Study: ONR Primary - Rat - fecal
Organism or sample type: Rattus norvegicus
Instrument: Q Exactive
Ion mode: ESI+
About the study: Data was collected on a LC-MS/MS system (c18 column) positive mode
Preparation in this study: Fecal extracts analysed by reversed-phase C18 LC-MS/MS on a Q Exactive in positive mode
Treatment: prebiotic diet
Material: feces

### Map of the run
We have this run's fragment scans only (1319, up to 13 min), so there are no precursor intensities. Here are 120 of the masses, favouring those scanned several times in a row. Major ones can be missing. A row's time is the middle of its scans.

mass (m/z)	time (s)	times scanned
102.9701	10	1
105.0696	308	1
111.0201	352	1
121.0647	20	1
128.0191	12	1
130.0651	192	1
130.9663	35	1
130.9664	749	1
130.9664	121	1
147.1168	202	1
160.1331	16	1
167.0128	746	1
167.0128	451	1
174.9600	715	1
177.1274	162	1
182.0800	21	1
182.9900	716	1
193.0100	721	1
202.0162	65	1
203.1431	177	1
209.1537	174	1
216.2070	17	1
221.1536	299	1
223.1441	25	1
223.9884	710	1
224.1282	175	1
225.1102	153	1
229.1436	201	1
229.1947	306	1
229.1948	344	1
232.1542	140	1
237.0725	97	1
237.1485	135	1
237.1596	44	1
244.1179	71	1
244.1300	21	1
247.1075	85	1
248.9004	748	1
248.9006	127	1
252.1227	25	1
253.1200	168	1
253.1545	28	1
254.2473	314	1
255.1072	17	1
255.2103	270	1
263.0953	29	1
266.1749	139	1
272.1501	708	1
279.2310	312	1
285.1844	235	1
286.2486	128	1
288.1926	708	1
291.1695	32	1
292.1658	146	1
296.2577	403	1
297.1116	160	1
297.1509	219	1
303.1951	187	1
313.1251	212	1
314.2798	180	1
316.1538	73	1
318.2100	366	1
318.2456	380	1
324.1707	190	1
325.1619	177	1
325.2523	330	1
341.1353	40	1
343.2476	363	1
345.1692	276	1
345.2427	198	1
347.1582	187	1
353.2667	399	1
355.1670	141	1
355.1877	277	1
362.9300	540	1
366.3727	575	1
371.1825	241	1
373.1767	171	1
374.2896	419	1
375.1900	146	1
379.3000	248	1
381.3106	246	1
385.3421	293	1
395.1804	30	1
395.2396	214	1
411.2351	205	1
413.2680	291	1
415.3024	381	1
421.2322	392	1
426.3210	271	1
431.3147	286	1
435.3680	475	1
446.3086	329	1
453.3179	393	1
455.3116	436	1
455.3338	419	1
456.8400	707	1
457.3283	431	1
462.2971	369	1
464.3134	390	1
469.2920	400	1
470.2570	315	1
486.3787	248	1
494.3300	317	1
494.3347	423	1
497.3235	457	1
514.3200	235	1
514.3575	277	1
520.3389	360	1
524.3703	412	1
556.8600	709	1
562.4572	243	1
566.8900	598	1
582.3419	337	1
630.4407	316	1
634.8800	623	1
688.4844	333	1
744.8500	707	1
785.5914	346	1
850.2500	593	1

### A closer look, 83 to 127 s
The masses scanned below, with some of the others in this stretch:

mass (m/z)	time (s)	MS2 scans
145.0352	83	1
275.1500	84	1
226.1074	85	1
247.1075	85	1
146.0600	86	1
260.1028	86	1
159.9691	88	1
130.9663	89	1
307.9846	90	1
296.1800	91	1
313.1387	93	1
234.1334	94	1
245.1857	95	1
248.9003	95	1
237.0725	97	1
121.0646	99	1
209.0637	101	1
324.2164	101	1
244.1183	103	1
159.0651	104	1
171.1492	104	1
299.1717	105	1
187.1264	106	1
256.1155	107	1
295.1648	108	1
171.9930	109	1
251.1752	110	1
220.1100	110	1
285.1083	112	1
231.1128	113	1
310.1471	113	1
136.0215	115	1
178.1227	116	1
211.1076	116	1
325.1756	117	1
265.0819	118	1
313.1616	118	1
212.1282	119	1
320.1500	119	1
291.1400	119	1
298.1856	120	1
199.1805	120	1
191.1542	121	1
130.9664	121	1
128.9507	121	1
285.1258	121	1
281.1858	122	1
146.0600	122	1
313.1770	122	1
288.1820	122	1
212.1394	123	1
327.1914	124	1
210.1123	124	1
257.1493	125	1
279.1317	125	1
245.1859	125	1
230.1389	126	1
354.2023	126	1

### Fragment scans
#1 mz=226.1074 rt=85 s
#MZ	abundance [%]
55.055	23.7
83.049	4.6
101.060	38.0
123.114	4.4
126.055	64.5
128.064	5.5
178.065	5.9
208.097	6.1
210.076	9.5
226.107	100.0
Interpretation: Tentative composition C11H16NO4+. Confidence 0.63.
Ranked candidates for C11H15NO4 [M+H]+:
35% 5-(3-hydroxy-2-methyl-4-oxo-1-pyridinyl)pentanoic acid, Cc1c(O)c(=O)ccn1CCCCC(=O)O
65% none of these
Annotated peaks:
m/z 55.055 C4H7+
m/z 83.049 C5H7O+
m/z 101.060 C5H9O2+
m/z 126.055 C6H8NO2+
m/z 208.097 C11H14NO3+
m/z 210.076 C10H12NO4+
m/z 226.107 precursor

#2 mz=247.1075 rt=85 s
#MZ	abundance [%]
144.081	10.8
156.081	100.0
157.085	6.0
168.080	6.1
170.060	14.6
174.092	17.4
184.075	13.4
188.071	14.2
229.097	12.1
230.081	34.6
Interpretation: Likely formula C13H14N2O3 ([M+H]+, ion C13H15N2O3+). Confidence 0.94.
Ranked candidates for C13H14N2O3 [M+H]+:
43% O=C(O)C1Cc2c([nH]c3ccccc23)C(CO)N1
4% 2-amino-5-(1H-indol-3-yl)-4-oxopentanoic acid, NC(CC(=O)Cc1c[nH]c2ccccc12)C(=O)O
53% none of these
Annotated peaks:
m/z 144.081 C10H10N+
m/z 156.081 C11H10N+
m/z 168.080 C12H10N+
m/z 170.060 C11H8NO+
m/z 174.092 C11H12NO+
m/z 184.075 C12H10NO+
m/z 188.071 C11H10NO2+
m/z 229.097 C13H13N2O2+
m/z 230.081 C13H12NO3+

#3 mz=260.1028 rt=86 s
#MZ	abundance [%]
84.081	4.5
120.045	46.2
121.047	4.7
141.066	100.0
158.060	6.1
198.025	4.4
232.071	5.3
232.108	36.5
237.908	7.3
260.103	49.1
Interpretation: Tentative composition C13H14N3O3+. Confidence 0.60.
Annotated peaks:
m/z 84.081 C5H10N+
m/z 120.045 C7H6NO+
m/z 141.066 C6H9N2O2+
m/z 158.060 C10H8NO+
m/z 232.071 C11H10N3O3+
m/z 232.108 C12H14N3O2+
m/z 260.103 precursor

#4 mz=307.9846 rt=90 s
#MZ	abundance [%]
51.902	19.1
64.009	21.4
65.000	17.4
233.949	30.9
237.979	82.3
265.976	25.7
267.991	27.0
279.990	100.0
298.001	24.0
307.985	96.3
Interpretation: Tentative composition C12H7Cl2F3NO+. Confidence 0.59.
Ranked candidates for C12H6Cl2F3NO [M+H]+:
39% O=Cc1cccn1-c1c(Cl)cc(C(F)(F)F)cc1Cl
61% none of these
Annotated peaks:
m/z 265.976 C10H5Cl2F3N+
m/z 279.990 C11H7Cl2F3N+
m/z 307.985 precursor

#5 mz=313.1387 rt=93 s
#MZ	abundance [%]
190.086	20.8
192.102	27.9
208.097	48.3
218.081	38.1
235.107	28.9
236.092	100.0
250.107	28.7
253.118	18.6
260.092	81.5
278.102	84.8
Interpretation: Likely formula C14H20N2O6 ([M+H]+, ion C14H21N2O6+). Confidence 0.84.
Annotated peaks:
m/z 190.086 C11H12NO2+
m/z 192.102 C11H14NO2+
m/z 208.097 C11H14NO3+
m/z 218.081 C12H12NO3+
m/z 235.107 C12H15N2O3+
m/z 236.092 C12H14NO4+
m/z 250.107 C13H16NO4+
m/z 253.118 C12H17N2O4+
m/z 260.092 C14H14NO4+
m/z 278.102 C14H16NO5+

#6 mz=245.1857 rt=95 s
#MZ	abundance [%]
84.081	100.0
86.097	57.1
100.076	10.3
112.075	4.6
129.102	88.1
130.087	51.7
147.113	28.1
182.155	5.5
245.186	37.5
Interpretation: Level 3: C12H24N2O3 | [M+H]+ | N(C(=O)CCCCC)C(CCCCN)C(=O)O or isomer.
Annotated peaks:
m/z 84.081 C5H10N+
m/z 112.075 C6H10NO+
m/z 129.102 C6H13N2O+
m/z 130.087 C6H12NO2+
m/z 147.113 C6H15N2O2+
m/z 182.155 C11H20NO+
m/z 245.186 precursor

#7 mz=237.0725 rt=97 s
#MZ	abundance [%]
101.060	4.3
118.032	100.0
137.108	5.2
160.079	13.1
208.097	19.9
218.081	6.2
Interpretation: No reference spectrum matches. Formula candidates: C8H17N2O2S2+, score 0.53. The first would be C8H16N2O2S2 as [M+H]+. If C8H17N2O2S2+: fragment formulas: 160.079 C7H14NOS+, 137.108 C8H13N2+, 118.032 C4H8NOS+, 101.060 C5H9O2+.

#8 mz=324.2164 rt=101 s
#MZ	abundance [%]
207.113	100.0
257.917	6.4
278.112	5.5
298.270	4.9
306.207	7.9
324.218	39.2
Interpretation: Tentative composition C18H30NO4+. Some main peaks are unassigned, so the spectrum may be mixed.

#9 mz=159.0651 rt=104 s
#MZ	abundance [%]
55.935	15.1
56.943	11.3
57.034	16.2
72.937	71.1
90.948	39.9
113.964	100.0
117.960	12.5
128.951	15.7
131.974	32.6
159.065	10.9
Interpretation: Tentative composition C7H11O4+. The call may need more than this one scan. Some main peaks are unassigned, so the spectrum may be mixed.

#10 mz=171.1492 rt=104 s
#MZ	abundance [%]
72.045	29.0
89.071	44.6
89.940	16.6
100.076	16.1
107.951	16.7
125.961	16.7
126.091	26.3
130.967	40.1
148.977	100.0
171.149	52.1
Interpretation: Tentative composition C9H19N2O+. Some main peaks are unassigned, so the spectrum may be mixed.

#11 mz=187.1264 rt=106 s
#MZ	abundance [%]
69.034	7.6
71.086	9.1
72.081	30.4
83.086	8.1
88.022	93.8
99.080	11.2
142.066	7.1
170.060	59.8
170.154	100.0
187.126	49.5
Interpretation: The ion is C9H19N2S+. This scan alone may not settle the call.

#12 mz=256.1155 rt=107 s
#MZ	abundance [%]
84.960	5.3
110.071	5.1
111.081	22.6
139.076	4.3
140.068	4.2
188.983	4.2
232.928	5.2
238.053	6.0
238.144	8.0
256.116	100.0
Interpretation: Tentative composition C10H19NNaO5+. This ion alone may not settle the call. Confidence 0.59.
Annotated peaks:
m/z 111.081 C7H11O+
m/z 139.076 C8H11O2+
m/z 140.068 C5H11NNaO2+
m/z 256.116 precursor

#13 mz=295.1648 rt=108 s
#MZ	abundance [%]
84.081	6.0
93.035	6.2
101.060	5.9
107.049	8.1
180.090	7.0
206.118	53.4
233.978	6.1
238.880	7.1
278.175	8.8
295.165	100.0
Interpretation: Tentative composition C15H23N2O4+. Confidence 0.67.
Annotated peaks:
m/z 84.081 C5H10N+
m/z 101.060 C5H9O2+
m/z 107.049 C7H7O+
m/z 180.090 C9H12N2O2+•
m/z 206.118 C12H16NO2+
m/z 295.165 precursor

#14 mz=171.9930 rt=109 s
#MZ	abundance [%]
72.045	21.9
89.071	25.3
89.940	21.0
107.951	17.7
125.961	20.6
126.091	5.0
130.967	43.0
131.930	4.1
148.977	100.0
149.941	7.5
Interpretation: Reads as inorganic or metal-containing ion. Confidence 0.80.

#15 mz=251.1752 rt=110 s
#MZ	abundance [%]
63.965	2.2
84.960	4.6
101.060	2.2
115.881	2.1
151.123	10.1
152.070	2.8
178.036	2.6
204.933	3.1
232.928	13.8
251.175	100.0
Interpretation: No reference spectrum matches. Formula: undetermined. Fragments with one fitting formula: 151.123 C9H15N2+, 101.060 C5H9O2+.

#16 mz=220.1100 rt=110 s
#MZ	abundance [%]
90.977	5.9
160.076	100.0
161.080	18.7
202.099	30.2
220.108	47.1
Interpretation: Tentative composition C11H14N3O2+. Confidence 0.69.
Annotated peaks:
m/z 160.076 C10H10NO+
m/z 202.099 C11H12N3O+
m/z 220.108 precursor

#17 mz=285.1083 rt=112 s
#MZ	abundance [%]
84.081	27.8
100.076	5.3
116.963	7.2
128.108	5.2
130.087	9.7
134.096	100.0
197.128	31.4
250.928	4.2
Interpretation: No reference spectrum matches. Formula candidates: C12H17N2O6+, score 0.39. Fragments with one fitting formula: 130.087 C6H12NO2+, 100.076 C5H10NO+, 84.081 C5H10N+. Commonly read as 84.081 (lysine or pipecolate immonium), though other structures fit.

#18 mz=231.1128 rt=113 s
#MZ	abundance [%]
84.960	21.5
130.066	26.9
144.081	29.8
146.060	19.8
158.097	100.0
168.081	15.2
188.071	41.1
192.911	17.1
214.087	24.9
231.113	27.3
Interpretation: [M+H]+ of Tetrahydroharman-3-carboxylic acid (C13H14N2O2); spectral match. CC1NC(C(=O)O)Cc2c1[nH]c1ccccc21. Class: Alkaloids and derivatives > Harmala alkaloids.
Annotated peaks:
m/z 130.066 C9H8N+ indolylmethyl (quinolinium)
m/z 144.081 C10H10N+
m/z 146.060 C9H8NO+
m/z 158.097 C11H12N+
m/z 168.081 C12H10N+
m/z 188.071 C11H10NO2+
m/z 214.087 C13H12NO2+
m/z 231.113 precursor

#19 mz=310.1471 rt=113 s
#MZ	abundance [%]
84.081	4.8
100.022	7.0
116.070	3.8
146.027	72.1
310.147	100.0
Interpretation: Tentative composition C16H24NO3S+. This scan alone may not settle the call. Confidence 0.69.
Ranked candidates for C16H23NO3S [M+H]+:
17% CCC(C)(C)c1ccc(OCC2NC(C(=O)O)CS2)cc1
3% Cc1ccc(C(C)(C)C)c(OCC2NC(C(=O)O)CS2)c1
80% none of these
Annotated peaks:
m/z 84.081 C5H10N+
m/z 100.022 C4H6NS+
m/z 116.070 C5H10NO2+
m/z 146.027 C5H8NO2S+
m/z 310.147 precursor

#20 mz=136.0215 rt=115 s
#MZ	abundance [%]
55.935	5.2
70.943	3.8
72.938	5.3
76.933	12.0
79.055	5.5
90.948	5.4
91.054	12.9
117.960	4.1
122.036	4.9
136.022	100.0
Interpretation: Reads as inorganic or metal-containing ion. Confidence 0.80.

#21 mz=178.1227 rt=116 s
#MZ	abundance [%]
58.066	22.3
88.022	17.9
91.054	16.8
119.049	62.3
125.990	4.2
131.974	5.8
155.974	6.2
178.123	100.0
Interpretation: The ion is C11H16NO+. Confidence 1.00.
Ranked candidates for C11H16NO [M]+:
23% trimethyl(phenacyl)azanium, C[N+](C)(C)CC(=O)c1ccccc1
18% (3-formylphenyl)methyl-trimethylazanium, C[N+](C)(C)Cc1cccc(C=O)c1
17% (2-formylphenyl)methyl-trimethylazanium, C[N+](C)(C)Cc1ccccc1C=O
4% (4-formylphenyl)methyl-trimethylazanium, C[N+](C)(C)Cc1ccc(C=O)cc1
38% none of these
Annotated peaks:
m/z 58.066 C3H8N+
m/z 91.054 C7H7+
m/z 119.049 C8H7O+
m/z 178.123 precursor

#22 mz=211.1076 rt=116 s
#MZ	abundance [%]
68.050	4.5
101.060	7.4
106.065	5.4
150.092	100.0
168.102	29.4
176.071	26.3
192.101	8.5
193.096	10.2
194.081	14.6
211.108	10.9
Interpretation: Likely formula C10H14N2O3 ([M+H]+, ion C10H15N2O3+). Confidence 0.98.
Ranked candidates for C10H14N2O3 [M+H]+:
10% NC(=O)c1ccn(CCCCC(=O)O)c1 (in silico)
90% none of these
Annotated peaks:
m/z 68.050 C4H6N+
m/z 101.060 C5H9O2+
m/z 106.065 C7H8N+
m/z 150.092 C9H12NO+
m/z 168.102 C9H14NO2+
m/z 176.071 C10H10NO2+
m/z 194.081 C10H12NO3+
m/z 211.108 precursor

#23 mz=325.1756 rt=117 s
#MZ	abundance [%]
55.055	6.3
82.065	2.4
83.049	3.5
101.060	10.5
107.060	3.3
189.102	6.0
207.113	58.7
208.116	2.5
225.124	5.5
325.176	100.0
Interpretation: Tentative composition C16H25N2O5+. This scan alone may not settle the call. Confidence 0.65.
Annotated peaks:
m/z 55.055 C4H7+
m/z 82.065 C5H8N+
m/z 83.049 C5H7O+
m/z 101.060 C5H9O2+
m/z 107.060 C6H7N2+
m/z 189.102 C11H13N2O+
m/z 207.113 C11H15N2O2+
m/z 225.124 C11H17N2O3+
m/z 325.176 precursor

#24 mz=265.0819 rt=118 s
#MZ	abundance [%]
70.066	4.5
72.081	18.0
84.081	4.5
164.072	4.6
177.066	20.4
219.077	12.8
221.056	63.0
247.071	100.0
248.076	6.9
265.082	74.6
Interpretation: Tentative composition C12H13N2O5+. Confidence 0.64.
Annotated peaks:
m/z 70.066 C4H8N+
m/z 164.072 C9H10NO2+
m/z 177.066 C9H9N2O2+
m/z 219.077 C11H11N2O3+
m/z 221.056 C10H9N2O4+
m/z 247.071 C12H11N2O4+
m/z 265.082 precursor

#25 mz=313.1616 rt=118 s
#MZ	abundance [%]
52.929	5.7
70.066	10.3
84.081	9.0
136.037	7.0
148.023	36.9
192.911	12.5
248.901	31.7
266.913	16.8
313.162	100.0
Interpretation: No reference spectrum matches. Formula: undetermined. Fragments with one fitting formula: 84.081 C5H10N+, 70.066 C4H8N+. Commonly read as 84.081 (lysine or pipecolate immonium), 70.066 (proline immonium), though other structures fit.

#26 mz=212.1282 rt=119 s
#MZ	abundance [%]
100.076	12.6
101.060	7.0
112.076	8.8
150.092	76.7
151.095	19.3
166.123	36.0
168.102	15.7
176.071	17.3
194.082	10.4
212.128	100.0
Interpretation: Likely formula C11H17NO3 ([M+H]+, ion C11H18NO3+). Confidence 0.75.
Annotated peaks:
m/z 100.076 C5H10NO+
m/z 101.060 C5H9O2+
m/z 112.076 C6H10NO+
m/z 150.092 C9H12NO+
m/z 166.123 C10H16NO+
m/z 168.102 C9H14NO2+
m/z 212.128 precursor

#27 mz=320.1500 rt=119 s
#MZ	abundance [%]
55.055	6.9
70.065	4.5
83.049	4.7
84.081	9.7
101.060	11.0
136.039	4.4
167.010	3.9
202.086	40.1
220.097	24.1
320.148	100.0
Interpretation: Tentative composition C17H22NO5+. Confidence 0.60.
Annotated peaks:
m/z 55.055 C4H7+
m/z 70.065 C4H8N+
m/z 83.049 C5H7O+
m/z 84.081 C5H10N+
m/z 101.060 C5H9O2+
m/z 136.039 C7H6NO2+
m/z 202.086 C12H12NO2+
m/z 220.097 C12H14NO3+
m/z 320.148 precursor

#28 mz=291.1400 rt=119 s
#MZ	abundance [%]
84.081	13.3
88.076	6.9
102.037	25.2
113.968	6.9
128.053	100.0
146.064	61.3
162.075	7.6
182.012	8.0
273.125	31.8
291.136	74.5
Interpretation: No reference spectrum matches. Formula: undetermined. Fragments with one fitting formula: 88.076 C4H10NO+, 84.081 C5H10N+.

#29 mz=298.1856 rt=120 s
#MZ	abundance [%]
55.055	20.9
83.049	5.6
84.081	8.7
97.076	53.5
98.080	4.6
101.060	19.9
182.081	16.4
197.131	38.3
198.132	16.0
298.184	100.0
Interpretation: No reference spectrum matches. Formula: undetermined. Fragments with one fitting formula: 101.060 C5H9O2+, 97.076 C5H9N2+, 84.081 C5H10N+, 83.049 C5H7O+, 55.055 C4H7+. Commonly read as 84.081 (lysine or pipecolate immonium), though other structures fit.

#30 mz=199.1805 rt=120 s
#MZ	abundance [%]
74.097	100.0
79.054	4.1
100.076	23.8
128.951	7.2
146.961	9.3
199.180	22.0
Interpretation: Likely formula C11H22N2O ([M+H]+, ion C11H23N2O+). Confidence 0.98. Class: Organic carbonic acids and derivatives.
Ranked candidates for C11H22N2O [M+H]+:
18% 3-cyclohexyl-1,1-diethylurea, CCN(CC)C(=O)NC1CCCCC1
82% none of these
Annotated peaks:
m/z 74.097 C4H12N+
m/z 79.054 C6H7+
m/z 100.076 C5H10NO+
m/z 199.180 precursor

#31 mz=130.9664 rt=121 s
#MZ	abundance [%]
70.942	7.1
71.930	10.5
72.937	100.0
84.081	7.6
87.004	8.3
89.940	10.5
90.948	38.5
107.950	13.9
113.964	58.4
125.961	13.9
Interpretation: Reads as inorganic or metal-containing ion. Confidence 0.80.

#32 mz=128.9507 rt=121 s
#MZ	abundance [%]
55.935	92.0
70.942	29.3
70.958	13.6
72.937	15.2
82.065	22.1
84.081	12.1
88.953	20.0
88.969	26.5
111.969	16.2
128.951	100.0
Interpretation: Reads as inorganic or metal-containing ion. Confidence 0.80.

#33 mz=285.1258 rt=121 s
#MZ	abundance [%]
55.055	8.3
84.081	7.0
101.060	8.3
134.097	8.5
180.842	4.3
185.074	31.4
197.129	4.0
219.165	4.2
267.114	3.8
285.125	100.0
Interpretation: Tentative composition C13H21N2O3S+. Confidence 0.64.
Annotated peaks:
m/z 55.055 C4H7+
m/z 84.081 C5H10N+
m/z 101.060 C5H9O2+
m/z 134.097 C9H12N+
m/z 185.074 C8H13N2OS+
m/z 197.129 C10H17N2O2+
m/z 285.125 precursor

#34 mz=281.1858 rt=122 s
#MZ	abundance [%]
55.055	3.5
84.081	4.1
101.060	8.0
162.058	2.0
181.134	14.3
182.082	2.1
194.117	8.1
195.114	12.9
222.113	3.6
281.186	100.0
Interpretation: Tentative composition C15H25N2O3+. Confidence 0.51.
Annotated peaks:
m/z 55.055 C4H7+
m/z 84.081 C5H10N+
m/z 101.060 C5H9O2+
m/z 181.134 C10H17N2O+
m/z 182.082 C9H12NO3+
m/z 194.117 C11H16NO2+
m/z 195.114 C10H15N2O2+
m/z 222.113 C12H16NO3+
m/z 281.186 precursor

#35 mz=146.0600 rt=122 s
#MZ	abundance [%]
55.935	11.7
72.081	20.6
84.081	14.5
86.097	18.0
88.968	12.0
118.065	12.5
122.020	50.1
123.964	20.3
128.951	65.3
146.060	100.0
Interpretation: Tentative composition C9H8NO+. Some main peaks are unassigned, so the spectrum may be mixed.

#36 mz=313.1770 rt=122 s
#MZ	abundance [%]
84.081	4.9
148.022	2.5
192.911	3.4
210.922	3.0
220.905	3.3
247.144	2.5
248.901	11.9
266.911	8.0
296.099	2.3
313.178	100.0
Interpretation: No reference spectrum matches. Formula: undetermined. Fragments with one fitting formula: 84.081 C5H10N+. Commonly read as 84.081 (lysine or pipecolate immonium), though other structures fit.

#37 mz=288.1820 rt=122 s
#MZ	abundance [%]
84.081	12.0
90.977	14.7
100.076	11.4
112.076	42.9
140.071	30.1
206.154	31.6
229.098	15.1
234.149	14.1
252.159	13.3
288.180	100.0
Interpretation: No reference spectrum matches. Formula: undetermined. Fragments with one fitting formula: 140.071 C7H10NO2+, 112.076 C6H10NO+, 100.076 C5H10NO+, 84.081 C5H10N+. Commonly read as 84.081 (lysine or pipecolate immonium), though other structures fit.

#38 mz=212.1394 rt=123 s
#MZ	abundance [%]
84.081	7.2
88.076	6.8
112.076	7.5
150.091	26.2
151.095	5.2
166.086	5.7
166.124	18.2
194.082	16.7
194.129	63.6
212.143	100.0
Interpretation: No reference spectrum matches. Formula candidates: C10H18N3O2+, score 0.88. The first would be C10H17N3O2 as [M+H]+. If C10H18N3O2+: assigned product ions: 194.129 C10H16N3O+, 166.086 C9H12NO2+, 150.091 C9H12NO+, 112.076 C6H10NO+, 88.076 C4H10NO+, 84.081 C5H10N+. Losses from the precursor: H2O to 194.129.

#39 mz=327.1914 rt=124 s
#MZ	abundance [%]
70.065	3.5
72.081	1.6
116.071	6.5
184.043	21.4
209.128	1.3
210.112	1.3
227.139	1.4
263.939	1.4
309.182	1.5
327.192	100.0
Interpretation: Tentative composition C16H27N2O5+. The call may need more than this one scan.

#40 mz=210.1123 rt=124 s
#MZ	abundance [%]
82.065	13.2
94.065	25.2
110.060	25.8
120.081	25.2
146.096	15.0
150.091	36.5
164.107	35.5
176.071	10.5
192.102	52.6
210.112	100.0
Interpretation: The ion is C11H16NO3+. Confidence 0.99.
Annotated peaks:
m/z 82.065 C5H8N+
m/z 94.065 C6H8N+
m/z 110.060 C6H8NO+
m/z 120.081 C8H10N+
m/z 146.096 C10H12N+
m/z 150.091 C9H12NO+
m/z 164.107 C10H14NO+
m/z 176.071 C10H10NO2+
m/z 192.102 C11H14NO2+
m/z 210.112 precursor

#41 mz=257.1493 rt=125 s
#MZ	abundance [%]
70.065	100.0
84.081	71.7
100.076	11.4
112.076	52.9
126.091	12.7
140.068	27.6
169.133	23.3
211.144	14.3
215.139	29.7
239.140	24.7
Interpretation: Likely formula C12H20N2O4 ([M+H]+, ion C12H21N2O4+). Confidence 0.91. Class: Carboxylic acids and derivatives.
Ranked candidates for C12H20N2O4 [M+H]+:
18% CC(=O)N1CCCC1C(=O)NC(C(=O)O)C(C)C (in silico)
82% none of these
Annotated peaks:
m/z 70.065 C4H8N+
m/z 84.081 C5H10N+
m/z 100.076 C5H10NO+
m/z 112.076 C6H10NO+
m/z 126.091 C7H12NO+
m/z 169.133 C9H17N2O+
m/z 211.144 C11H19N2O2+
m/z 215.139 C10H19N2O3+
m/z 239.140 C12H19N2O3+

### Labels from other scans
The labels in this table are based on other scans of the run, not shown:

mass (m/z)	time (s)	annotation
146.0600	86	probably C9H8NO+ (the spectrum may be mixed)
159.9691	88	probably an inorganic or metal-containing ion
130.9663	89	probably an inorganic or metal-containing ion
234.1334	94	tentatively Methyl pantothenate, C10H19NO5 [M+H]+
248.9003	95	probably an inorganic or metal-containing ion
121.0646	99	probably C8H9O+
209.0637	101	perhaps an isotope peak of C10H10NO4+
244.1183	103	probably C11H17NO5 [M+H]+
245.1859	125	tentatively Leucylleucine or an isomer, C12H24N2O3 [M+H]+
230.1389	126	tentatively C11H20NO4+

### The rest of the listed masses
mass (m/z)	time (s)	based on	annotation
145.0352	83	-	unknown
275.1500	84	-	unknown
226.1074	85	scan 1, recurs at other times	tentatively C11H16NO4+ (perhaps background, or a peak's tail)
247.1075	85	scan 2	probably C13H14N2O3 [M+H]+
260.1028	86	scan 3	tentatively C13H14N3O3+
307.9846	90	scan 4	tentatively C12H7Cl2F3NO+
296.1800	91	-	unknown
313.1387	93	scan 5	probably C14H20N2O6 [M+H]+
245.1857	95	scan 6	tentatively CCCCCC(=O)NC(CCCCN)C(=O)O or an isomer, C12H24N2O3 [M+H]+
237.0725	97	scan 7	unknown
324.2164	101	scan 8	tentatively C18H30NO4+ (the spectrum may be mixed)
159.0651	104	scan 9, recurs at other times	tentatively C7H11O4+ (the spectrum may be mixed) (perhaps background, or a peak's tail)
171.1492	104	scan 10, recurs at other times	tentatively C9H19N2O+ (the spectrum may be mixed) (perhaps background, or a peak's tail)
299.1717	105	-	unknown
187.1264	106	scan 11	probably C9H19N2S+
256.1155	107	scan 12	tentatively C10H19NNaO5+
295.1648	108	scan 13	tentatively C15H23N2O4+
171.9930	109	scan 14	probably an inorganic or metal-containing ion
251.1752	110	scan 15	unknown
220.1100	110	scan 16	tentatively C11H14N3O2+
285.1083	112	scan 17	unknown
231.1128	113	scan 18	putatively Tetrahydroharman-3-carboxylic acid, C13H14N2O2 [M+H]+
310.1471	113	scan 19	tentatively C16H24NO3S+
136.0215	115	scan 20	probably an inorganic or metal-containing ion
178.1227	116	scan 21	C11H16NO+
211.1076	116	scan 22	probably C10H14N2O3 [M+H]+
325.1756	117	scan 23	tentatively C16H25N2O5+
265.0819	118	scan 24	tentatively C12H13N2O5+
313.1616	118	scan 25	unknown
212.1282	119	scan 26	probably C11H17NO3 [M+H]+
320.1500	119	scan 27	tentatively C17H22NO5+
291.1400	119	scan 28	unknown
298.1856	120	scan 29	unknown
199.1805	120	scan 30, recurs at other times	probably C11H22N2O [M+H]+ (perhaps background, or a peak's tail)
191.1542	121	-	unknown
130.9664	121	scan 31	probably an inorganic or metal-containing ion
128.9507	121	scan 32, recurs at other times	probably an inorganic or metal-containing ion (perhaps background, or a peak's tail)
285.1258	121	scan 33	tentatively C13H21N2O3S+
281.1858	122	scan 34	tentatively C15H25N2O3+
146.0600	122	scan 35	tentatively C9H8NO+ (the spectrum may be mixed)
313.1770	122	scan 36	unknown
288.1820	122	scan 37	unknown
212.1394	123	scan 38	unknown
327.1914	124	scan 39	tentatively C16H27N2O5+
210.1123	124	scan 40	C11H16NO3+
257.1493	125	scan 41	probably C12H20N2O4 [M+H]+
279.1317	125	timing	probably [M+Na]+ of the molecule that gives 257.1493 (C12H20N2O4)
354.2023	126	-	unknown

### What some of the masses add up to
- At 125 s, 2 masses probably come from one molecule, C12H20N2O4: 257.1493 [M+H]+ and 279.1317 [M+Na]+.